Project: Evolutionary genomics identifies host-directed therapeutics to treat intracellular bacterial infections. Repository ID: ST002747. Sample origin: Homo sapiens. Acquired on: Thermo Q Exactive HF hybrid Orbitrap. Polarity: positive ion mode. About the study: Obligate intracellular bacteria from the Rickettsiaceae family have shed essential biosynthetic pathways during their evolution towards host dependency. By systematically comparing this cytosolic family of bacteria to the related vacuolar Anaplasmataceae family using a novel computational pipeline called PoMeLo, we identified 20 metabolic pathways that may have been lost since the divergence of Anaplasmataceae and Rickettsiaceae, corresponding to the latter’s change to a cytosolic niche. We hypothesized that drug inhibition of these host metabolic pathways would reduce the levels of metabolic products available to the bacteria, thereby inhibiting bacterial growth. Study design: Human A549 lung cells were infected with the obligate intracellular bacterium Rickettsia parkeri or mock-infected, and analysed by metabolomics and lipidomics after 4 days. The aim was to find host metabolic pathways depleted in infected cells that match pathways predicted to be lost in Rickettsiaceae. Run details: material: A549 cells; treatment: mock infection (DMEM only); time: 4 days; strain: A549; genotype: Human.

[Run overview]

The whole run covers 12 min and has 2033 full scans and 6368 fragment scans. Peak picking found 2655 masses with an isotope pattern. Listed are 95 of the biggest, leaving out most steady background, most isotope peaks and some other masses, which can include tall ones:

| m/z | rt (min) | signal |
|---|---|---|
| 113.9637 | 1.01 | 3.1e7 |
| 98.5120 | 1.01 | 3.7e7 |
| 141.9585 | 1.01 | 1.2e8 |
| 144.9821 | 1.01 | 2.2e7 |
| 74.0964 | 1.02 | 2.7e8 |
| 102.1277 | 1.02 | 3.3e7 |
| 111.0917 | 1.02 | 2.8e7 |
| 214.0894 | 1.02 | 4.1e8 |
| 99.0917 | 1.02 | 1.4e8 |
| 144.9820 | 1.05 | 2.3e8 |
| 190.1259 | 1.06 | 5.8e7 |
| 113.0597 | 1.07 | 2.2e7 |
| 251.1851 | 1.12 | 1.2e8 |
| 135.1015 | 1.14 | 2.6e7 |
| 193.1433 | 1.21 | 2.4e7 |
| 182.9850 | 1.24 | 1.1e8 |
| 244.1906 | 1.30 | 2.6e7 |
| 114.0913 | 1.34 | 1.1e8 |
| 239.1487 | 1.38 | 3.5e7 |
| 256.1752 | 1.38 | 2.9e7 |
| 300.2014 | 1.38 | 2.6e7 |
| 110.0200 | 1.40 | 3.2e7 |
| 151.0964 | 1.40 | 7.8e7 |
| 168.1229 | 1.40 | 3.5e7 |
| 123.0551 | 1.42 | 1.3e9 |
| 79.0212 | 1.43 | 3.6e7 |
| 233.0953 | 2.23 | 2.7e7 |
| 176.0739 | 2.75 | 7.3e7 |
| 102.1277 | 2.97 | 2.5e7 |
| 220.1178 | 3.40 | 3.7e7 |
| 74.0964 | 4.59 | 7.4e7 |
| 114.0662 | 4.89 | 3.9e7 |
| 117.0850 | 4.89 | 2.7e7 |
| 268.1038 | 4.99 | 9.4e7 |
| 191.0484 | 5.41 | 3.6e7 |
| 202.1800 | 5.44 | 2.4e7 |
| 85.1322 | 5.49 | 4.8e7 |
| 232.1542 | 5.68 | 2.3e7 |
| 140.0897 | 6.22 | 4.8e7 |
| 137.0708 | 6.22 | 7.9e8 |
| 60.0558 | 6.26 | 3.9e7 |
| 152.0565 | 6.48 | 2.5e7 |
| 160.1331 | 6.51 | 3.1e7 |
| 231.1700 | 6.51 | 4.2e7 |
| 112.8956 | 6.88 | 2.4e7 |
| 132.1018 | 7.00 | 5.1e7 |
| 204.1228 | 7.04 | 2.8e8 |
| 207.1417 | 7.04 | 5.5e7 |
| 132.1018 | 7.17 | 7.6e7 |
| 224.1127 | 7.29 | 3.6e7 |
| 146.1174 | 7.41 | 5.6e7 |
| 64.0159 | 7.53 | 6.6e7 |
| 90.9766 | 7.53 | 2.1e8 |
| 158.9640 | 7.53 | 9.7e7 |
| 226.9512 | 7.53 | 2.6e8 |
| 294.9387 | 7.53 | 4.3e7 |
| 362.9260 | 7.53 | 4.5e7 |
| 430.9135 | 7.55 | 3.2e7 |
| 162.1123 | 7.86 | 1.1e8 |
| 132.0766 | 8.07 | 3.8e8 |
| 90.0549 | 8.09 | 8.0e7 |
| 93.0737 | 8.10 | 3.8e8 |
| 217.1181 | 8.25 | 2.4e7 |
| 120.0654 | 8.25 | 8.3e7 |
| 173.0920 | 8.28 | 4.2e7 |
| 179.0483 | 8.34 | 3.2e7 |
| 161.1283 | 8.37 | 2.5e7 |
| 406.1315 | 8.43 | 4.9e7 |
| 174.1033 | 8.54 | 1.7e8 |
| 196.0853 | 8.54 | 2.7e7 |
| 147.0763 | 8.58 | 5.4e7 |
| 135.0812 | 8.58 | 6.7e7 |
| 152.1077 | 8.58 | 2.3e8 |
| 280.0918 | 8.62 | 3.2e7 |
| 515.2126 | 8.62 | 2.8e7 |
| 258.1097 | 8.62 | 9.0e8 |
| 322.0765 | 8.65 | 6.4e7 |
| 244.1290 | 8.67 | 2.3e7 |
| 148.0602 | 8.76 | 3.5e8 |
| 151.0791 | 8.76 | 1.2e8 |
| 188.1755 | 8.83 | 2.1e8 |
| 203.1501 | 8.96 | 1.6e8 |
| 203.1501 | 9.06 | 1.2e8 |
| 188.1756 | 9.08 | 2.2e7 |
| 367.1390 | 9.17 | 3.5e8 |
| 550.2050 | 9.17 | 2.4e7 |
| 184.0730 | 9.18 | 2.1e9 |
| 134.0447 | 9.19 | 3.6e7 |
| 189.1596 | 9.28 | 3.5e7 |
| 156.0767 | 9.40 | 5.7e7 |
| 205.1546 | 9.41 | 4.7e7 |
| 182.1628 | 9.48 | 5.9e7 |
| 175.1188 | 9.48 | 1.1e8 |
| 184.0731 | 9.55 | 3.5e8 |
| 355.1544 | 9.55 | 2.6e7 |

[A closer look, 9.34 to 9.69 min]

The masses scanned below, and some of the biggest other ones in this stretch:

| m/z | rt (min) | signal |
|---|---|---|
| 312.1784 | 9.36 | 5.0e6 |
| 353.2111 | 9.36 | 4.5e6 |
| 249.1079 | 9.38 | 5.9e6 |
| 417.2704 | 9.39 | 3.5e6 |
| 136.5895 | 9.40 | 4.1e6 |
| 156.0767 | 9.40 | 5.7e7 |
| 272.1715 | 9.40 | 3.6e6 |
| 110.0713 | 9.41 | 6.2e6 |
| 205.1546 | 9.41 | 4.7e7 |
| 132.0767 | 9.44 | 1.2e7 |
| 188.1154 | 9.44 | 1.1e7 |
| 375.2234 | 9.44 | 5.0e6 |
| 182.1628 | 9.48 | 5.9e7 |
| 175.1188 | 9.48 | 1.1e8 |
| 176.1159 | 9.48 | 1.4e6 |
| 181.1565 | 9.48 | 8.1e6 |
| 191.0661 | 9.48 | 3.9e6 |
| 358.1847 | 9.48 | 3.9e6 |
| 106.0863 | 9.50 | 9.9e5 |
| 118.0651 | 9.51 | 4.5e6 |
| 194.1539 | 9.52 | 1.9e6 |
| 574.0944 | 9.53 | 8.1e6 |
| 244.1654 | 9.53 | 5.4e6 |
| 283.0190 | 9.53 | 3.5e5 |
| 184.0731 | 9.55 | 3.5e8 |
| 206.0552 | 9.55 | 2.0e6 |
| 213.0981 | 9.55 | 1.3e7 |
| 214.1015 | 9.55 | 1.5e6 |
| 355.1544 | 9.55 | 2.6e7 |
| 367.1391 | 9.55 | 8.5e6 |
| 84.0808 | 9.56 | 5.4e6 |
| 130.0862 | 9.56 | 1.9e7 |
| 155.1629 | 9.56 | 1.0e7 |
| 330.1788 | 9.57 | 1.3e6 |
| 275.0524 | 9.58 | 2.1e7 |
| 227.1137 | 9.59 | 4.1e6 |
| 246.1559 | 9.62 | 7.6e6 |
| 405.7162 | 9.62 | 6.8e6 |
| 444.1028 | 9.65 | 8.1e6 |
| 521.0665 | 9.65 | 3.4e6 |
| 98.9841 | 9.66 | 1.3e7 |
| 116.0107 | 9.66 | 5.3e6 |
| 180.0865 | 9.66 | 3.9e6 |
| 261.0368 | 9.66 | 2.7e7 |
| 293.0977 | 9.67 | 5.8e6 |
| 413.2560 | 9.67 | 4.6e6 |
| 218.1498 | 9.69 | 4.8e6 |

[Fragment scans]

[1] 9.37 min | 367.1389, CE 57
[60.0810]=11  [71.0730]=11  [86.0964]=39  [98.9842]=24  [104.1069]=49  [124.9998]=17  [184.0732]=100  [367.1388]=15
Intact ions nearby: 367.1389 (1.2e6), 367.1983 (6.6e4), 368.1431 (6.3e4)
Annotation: Ion formula probably C10H29N2O8P2+.
Annotated peaks:
- 367.1388 C10H29N2O8P2+ precursor
- 184.0732 C5H15NO4P+
- 124.9998 C2H6O4P+
- 104.1069 C5H14NO+
- 98.9842 H4O4P+
- 86.0964 C5H12N+
- 60.0810 C3H10N+

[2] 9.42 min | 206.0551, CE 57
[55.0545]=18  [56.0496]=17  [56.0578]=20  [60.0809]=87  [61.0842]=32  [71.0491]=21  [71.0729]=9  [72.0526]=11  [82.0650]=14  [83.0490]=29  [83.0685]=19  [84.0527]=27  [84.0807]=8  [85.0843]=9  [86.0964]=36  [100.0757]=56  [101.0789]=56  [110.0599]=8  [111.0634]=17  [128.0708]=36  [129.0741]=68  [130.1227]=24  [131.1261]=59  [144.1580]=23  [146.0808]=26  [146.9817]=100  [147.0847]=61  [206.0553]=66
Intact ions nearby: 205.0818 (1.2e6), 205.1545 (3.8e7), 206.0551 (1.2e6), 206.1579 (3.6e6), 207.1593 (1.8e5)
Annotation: Ion formula C5H14NNaO4P+; adduct and structure open. A better scan would help confirm this. The spectrum may be mixed.

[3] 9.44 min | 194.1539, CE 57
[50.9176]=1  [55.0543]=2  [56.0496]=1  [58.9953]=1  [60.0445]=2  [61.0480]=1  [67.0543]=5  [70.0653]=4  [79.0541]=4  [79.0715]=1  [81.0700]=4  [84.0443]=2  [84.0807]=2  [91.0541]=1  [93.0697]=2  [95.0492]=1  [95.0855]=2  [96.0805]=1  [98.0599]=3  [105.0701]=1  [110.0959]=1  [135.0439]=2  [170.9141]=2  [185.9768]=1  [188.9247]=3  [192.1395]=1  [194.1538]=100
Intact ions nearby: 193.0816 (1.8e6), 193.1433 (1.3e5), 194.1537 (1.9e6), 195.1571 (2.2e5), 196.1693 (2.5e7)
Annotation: C12H20NO+; most likely C12H19NO as [M+H]+. No structure assigned.
Structure candidates for C12H19NO [M+H]+, most likely first:
- 1-azatricyclo[7.3.1.05,13]tridecan-2-one, O=C1CCC2CCCC3CCCN1C32: 15%
- 4-methyl-9-azatricyclo[7.3.0.03,5]dodecan-8-one, CC1C2CCC(=O)N3CCCC3CC12: 6%
- C=CCC1CCCC(=O)N2CCCC12: 5%
- none of these: 74%
Annotated peaks:
- 194.1538 C12H20NO+ precursor
- 110.0959 C7H12N+ (loss of C5H8O)
- 105.0701 C8H9+ (loss of C4H11NO)
- 98.0599 C5H8NO+ (loss of C7H12)
- 96.0805 C6H10N+ (loss of C6H10O)
- 95.0855 C7H11+ (loss of C5H9NO)
- 95.0492 C6H7O+ (loss of C6H13N)
- 93.0697 C7H9+
- 91.0541 C7H7+
- 84.0807 C5H10N+
- 84.0443 C4H6NO+
- 81.0700 C6H9+
- 79.0541 C6H7+
- 70.0653 C4H8N+
- 67.0543 C5H7+
- 60.0445 C2H6NO+
- 56.0496 C3H6N+
- 55.0543 C4H7+

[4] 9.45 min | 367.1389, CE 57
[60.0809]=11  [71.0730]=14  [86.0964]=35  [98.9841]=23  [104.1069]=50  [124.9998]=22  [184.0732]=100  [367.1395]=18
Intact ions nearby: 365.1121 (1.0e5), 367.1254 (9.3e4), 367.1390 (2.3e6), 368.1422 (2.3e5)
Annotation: Appears at about the same time as scan 2, and the two masses fit one molecule, C5H14NO4P, as [M+Na]+ there and [2M+H]+ here. The ion is then C10H29N2O8P2+.
Annotated peaks:
- 367.1395 C10H29N2O8P2+ precursor
- 184.0732 C5H15NO4P+
- 124.9998 C2H6O4P+
- 104.1069 C5H14NO+
- 98.9841 H4O4P+
- 86.0964 C5H12N+
- 60.0809 C3H10N+

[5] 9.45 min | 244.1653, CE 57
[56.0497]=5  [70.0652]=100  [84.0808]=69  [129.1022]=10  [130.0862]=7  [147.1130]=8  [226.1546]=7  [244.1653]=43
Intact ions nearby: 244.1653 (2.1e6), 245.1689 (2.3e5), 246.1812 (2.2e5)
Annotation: Tentatively Lysylproline, NCCCCC(N)C(=O)N1CCCC1C(=O)O or a related isomer (C11H21N3O3, [M+H]+). Class: Carboxylic acids and derivatives.
Structure candidates for C11H21N3O3 [M+H]+, most likely first:
- Lysylproline, NCCCCC(N)C(=O)N1CCCC1C(=O)O: 17%
- prolyllysine, NCCCCC(NC(=O)C1CCCN1)C(=O)O: 14%
- none of these: 69%
Annotated peaks:
- 244.1653 C11H22N3O3+ precursor
- 226.1546 C11H20N3O2+ (loss of H2O)
- 147.1130 C6H15N2O2+ (loss of C5H7NO)
- 130.0862 C6H12NO2+
- 129.1022 C6H13N2O+
- 84.0808 C5H10N+
- 70.0652 C4H8N+
- 56.0497 C3H6N+

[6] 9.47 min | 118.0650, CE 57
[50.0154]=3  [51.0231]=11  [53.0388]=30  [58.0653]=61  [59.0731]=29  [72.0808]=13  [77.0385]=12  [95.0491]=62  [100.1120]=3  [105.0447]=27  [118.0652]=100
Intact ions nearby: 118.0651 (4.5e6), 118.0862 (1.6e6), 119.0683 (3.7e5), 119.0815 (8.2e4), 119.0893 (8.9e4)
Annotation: Ion formula C8H8N+; adduct and structure open.

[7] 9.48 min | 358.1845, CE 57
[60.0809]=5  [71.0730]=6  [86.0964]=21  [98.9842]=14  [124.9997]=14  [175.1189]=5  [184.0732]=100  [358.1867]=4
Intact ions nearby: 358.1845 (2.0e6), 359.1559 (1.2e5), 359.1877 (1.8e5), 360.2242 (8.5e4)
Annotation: Fragments with one fitting formula: 86.0964 C5H12N+. Formula: undetermined. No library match.

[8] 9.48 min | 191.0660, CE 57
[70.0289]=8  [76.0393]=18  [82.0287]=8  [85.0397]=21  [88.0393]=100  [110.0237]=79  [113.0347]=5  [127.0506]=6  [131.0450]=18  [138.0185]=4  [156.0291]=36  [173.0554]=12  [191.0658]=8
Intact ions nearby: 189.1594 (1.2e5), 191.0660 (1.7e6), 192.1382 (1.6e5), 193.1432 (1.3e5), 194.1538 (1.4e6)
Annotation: Likely NC(CC(=O)O)C(=O)NCC(=O)O or a close isomer (C6H10N2O5, [M+H]+).
Annotated peaks:
- 191.0658 C6H11N2O5+ precursor
- 173.0554 C6H9N2O4+ (loss of H2O)
- 156.0291 C6H6NO4+ (loss of H2O + NH3)
- 138.0185 C6H4NO3+ (loss of 2 H2O + NH3)
- 131.0450 C4H7N2O3+ (loss of C2H4O2)
- 127.0506 C5H7N2O2+ (loss of CH2O2 + H2O)
- 113.0347 C4H5N2O2+ (loss of C2H6O3)
- 110.0237 C5H4NO2+
- 88.0393 C3H6NO2+
- 85.0397 C3H5N2O+
- 82.0287 C4H4NO+
- 76.0393 C2H6NO2+
- 70.0289 C3H4NO+

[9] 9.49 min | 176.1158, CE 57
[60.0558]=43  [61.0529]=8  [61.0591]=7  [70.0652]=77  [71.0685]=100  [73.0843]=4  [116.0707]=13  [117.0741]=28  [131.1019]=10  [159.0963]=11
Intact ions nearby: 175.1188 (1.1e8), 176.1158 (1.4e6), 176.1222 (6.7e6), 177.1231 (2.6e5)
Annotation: Fragments with one fitting formula: 116.0707 C5H10NO2+, 70.0652 C4H8N+. Formula: undetermined. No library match. The spectrum may be mixed.

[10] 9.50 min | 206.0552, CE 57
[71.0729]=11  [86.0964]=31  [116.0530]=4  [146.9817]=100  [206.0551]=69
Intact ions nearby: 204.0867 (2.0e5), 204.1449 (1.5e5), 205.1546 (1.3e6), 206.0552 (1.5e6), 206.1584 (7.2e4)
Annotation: Tentatively Phosphocholine, C[N+](C)(C)CCOP(=O)([O-])O (C5H14NO4P, [M+Na]+).
Structure candidates for C5H14NO4P [M+Na]+, most likely first:
- Phosphocholine, C[N+](C)(C)CCOP(=O)([O-])O: 68%
- none of these: 32%
Annotated peaks:
- 206.0551 C5H14NNaO4P+ precursor
- 146.9817 C2H5NaO4P+ (loss of C3H9N)
- 86.0964 C5H12N+

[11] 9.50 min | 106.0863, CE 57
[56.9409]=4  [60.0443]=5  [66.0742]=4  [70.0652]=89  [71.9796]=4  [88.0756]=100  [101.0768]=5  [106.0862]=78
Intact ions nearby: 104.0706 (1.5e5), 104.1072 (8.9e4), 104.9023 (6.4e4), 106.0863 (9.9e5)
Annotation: Tentatively Diethanolamine, OCCNCCO (C4H11NO2, [M+H]+).
Structure candidates for C4H11NO2 [M+H]+, most likely first:
- Diethanolamine, OCCNCCO: 60%
- none of these: 40%
Annotated peaks:
- 106.0862 C4H12NO2+ precursor
- 88.0756 C4H10NO+ (loss of H2O)
- 70.0652 C4H8N+ (loss of 2 H2O)
- 60.0443 C2H6NO+ (loss of C2H6O)

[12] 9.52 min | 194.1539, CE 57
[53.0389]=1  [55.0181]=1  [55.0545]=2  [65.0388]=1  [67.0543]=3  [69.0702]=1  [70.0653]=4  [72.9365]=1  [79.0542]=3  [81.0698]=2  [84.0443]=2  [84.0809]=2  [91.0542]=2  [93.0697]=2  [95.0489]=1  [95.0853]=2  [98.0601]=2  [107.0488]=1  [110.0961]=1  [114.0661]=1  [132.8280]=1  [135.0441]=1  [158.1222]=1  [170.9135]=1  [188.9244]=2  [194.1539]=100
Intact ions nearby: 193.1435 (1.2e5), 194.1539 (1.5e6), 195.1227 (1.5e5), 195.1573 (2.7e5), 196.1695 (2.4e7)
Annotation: C12H20NO+; most likely C12H19NO as [M+H]+. No structure assigned.
Structure candidates for C12H19NO [M+H]+, most likely first:
- 1-azatricyclo[7.3.1.05,13]tridecan-2-one, O=C1CCC2CCCC3CCCN1C32: 15%
- 4-methyl-9-azatricyclo[7.3.0.03,5]dodecan-8-one, CC1C2CCC(=O)N3CCCC3CC12: 6%
- C=CCC1CCCC(=O)N2CCCC12: 5%
- none of these: 74%
Annotated peaks:
- 194.1539 C12H20NO+ precursor
- 110.0961 C7H12N+ (loss of C5H8O)
- 107.0488 C7H7O+ (loss of C5H13N)
- 98.0601 C5H8NO+ (loss of C7H12)
- 95.0853 C7H11+ (loss of C5H9NO)
- 95.0489 C6H7O+ (loss of C6H13N)
- 93.0697 C7H9+
- 91.0542 C7H7+
- 84.0809 C5H10N+
- 84.0443 C4H6NO+
- 81.0698 C6H9+
- 79.0542 C6H7+
- 70.0653 C4H8N+
- 69.0702 C5H9+
- 67.0543 C5H7+
- 65.0388 C5H5+
- 55.0545 C4H7+
- 55.0181 C3H3O+
- 53.0389 C4H5+

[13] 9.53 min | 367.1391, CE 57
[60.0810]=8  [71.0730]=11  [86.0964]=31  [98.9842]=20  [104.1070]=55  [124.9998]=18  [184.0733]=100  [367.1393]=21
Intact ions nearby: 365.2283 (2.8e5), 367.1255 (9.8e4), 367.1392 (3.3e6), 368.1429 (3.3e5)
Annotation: Comes out with scan 10, and together they fit one molecule, C5H14NO4P, as [M+Na]+ there and [2M+H]+ here. So this ion is probably C10H29N2O8P2+.
Annotated peaks:
- 367.1393 C10H29N2O8P2+ precursor
- 184.0733 C5H15NO4P+
- 124.9998 C2H6O4P+
- 104.1070 C5H14NO+
- 98.9842 H4O4P+
- 86.0964 C5H12N+
- 60.0810 C3H10N+

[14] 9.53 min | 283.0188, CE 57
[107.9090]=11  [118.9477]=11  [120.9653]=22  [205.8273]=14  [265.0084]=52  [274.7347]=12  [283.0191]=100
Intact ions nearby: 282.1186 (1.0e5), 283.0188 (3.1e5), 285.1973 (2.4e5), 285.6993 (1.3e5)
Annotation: Tentatively Glucose 6-phosphate, O=P(O)(O)OCC1OC(O)C(O)C(O)C1O or a related isomer (C6H13O9P, [M+Na]+).

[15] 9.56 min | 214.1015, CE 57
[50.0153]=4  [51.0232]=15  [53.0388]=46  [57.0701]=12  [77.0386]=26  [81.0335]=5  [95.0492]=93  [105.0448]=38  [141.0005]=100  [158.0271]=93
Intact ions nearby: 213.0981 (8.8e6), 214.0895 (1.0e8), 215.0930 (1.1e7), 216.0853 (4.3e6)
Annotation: Ion formula C8H13N4O3+; adduct and structure open. What was isolated is the M+1 isotope of that ion. The spectrum may be mixed.

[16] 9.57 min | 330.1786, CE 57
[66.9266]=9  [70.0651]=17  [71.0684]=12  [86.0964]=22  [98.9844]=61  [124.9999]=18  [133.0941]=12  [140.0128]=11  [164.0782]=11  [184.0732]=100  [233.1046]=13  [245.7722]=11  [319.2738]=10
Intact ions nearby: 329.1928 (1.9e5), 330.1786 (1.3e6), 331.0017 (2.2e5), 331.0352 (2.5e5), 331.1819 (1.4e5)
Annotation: Fragments with one fitting formula: 86.0964 C5H12N+, 70.0651 C4H8N+. Formula candidates: C16H25N3NaO3+ 0.11. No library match.

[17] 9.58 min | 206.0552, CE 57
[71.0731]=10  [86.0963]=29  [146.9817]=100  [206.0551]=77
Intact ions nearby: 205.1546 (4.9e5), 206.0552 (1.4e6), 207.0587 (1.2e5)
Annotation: [M+Na]+ of C5H14NO4P, probably Phosphocholine, C[N+](C)(C)CCOP(=O)([O-])O. Class: Organic phosphoric acids and derivatives.
Structure candidates for C5H14NO4P [M+Na]+, most likely first:
- Phosphocholine, C[N+](C)(C)CCOP(=O)([O-])O: 89%
- none of these: 11%
Annotated peaks:
- 206.0551 C5H14NNaO4P+ precursor
- 146.9817 C2H5NaO4P+ (loss of C3H9N)
- 86.0963 C5H12N+

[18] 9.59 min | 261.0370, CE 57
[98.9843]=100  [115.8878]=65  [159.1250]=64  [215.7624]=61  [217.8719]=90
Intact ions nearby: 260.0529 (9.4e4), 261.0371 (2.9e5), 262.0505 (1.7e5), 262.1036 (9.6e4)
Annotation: C6H14O9P+; most likely C6H13O9P as [M+H]+. No structure assigned. Much of the strong signal is not assigned to this ion.

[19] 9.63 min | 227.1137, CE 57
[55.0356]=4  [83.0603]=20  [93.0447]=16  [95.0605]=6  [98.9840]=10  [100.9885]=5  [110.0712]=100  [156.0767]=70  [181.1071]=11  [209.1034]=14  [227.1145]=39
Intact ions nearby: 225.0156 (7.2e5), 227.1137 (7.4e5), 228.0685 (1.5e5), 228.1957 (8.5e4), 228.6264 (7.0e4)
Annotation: Tentatively Alanylhistidine, CC(N)C(=O)NC(Cc1cnc[nH]1)C(=O)O or a related isomer (C9H14N4O3, [M+H]+).
Annotated peaks:
- 227.1145 C9H15N4O3+ precursor
- 209.1034 C9H13N4O2+ (loss of H2O)
- 156.0767 C6H10N3O2+ (loss of C3H5NO)
- 110.0712 C5H8N3+
- 95.0605 C5H7N2+
- 93.0447 C5H5N2+
- 83.0603 C4H7N2+

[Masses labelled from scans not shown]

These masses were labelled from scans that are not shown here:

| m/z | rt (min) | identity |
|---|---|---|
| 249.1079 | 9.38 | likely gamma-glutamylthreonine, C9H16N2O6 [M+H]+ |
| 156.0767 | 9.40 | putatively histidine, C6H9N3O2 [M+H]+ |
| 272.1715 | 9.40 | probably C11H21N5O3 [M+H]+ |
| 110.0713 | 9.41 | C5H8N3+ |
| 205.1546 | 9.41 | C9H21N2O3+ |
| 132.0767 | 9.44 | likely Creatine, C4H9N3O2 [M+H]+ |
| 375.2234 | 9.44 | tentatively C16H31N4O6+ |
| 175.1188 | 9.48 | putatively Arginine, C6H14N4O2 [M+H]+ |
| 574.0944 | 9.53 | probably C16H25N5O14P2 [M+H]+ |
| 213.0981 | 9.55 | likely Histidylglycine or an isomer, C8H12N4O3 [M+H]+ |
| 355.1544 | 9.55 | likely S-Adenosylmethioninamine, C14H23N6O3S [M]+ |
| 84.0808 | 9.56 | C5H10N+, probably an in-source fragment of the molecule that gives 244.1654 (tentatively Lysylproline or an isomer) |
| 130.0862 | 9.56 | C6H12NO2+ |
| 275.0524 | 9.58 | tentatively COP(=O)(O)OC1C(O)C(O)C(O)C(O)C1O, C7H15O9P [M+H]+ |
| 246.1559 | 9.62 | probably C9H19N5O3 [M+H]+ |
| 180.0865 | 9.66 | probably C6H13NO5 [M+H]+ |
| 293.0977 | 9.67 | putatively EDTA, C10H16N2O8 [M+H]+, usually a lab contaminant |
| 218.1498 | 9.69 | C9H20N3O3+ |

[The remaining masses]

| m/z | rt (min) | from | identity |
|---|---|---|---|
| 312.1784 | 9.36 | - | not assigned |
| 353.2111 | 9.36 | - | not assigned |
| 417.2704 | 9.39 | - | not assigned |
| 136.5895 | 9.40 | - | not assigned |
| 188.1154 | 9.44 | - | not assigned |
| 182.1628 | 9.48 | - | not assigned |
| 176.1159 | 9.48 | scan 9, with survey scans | probably an isotope peak of 175.1188 |
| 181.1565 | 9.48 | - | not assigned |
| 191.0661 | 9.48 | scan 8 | likely NC(CC(=O)O)C(=O)NCC(=O)O or an isomer, C6H10N2O5 [M+H]+ |
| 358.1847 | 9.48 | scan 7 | not assigned |
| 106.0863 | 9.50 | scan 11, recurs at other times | tentatively Diethanolamine, C4H11NO2 [M+H]+, usually a lab contaminant (perhaps background, or a peak's tail) |
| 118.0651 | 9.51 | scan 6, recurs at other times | probably C8H8N+ (perhaps background, or a peak's tail) |
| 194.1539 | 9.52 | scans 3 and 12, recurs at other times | probably C12H19NO [M+H]+ (perhaps background, or a peak's tail) |
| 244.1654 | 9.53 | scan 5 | tentatively Lysylproline or an isomer, C11H21N3O3 [M+H]+ |
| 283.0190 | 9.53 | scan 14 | tentatively Glucose 6-phosphate or an isomer, C6H13O9P [M+Na]+ |
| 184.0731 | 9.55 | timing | probably [M+H]+ of the molecule that gives 206.0552 (likely Phosphocholine) |
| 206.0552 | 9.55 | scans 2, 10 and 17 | likely Phosphocholine, C5H14NO4P [M+Na]+ |
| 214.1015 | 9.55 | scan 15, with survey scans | probably an isotope peak of 213.0981 |
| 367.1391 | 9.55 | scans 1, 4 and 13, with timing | probably [2M+H]+ of the molecule that gives 206.0552 (likely Phosphocholine) |
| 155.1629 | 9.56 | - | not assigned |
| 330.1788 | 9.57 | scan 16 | not assigned |
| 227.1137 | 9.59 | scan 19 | tentatively Alanylhistidine or an isomer, C9H14N4O3 [M+H]+ |
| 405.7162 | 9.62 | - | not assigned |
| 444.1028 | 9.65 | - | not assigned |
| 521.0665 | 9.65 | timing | probably [2M+H]+ of the molecule that gives 261.0368 (C6H13O9P) |
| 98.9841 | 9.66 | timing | probably an in-source fragment of the molecule that gives 261.0368 (C6H13O9P) |
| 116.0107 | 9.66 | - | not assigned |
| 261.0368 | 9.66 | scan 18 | probably C6H13O9P [M+H]+ (the spectrum may be mixed) |
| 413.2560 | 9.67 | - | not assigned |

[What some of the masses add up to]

- At 9.53 min, 2 masses probably come from one molecule, tentatively Lysylproline or an isomer (C11H21N3O3): 244.1654 [M+H]+ and 84.0808 fragment.
- At 9.55 min, 3 masses probably come from one molecule, likely Phosphocholine (C5H14NO4P): 206.0552 [M+Na]+, 184.0731 [M+H]+ and 367.1391 [2M+H]+.
- At 9.66 min, 3 masses probably come from one molecule, C6H13O9P: 261.0368 [M+H]+, 521.0665 [2M+H]+ and 98.9841 fragment.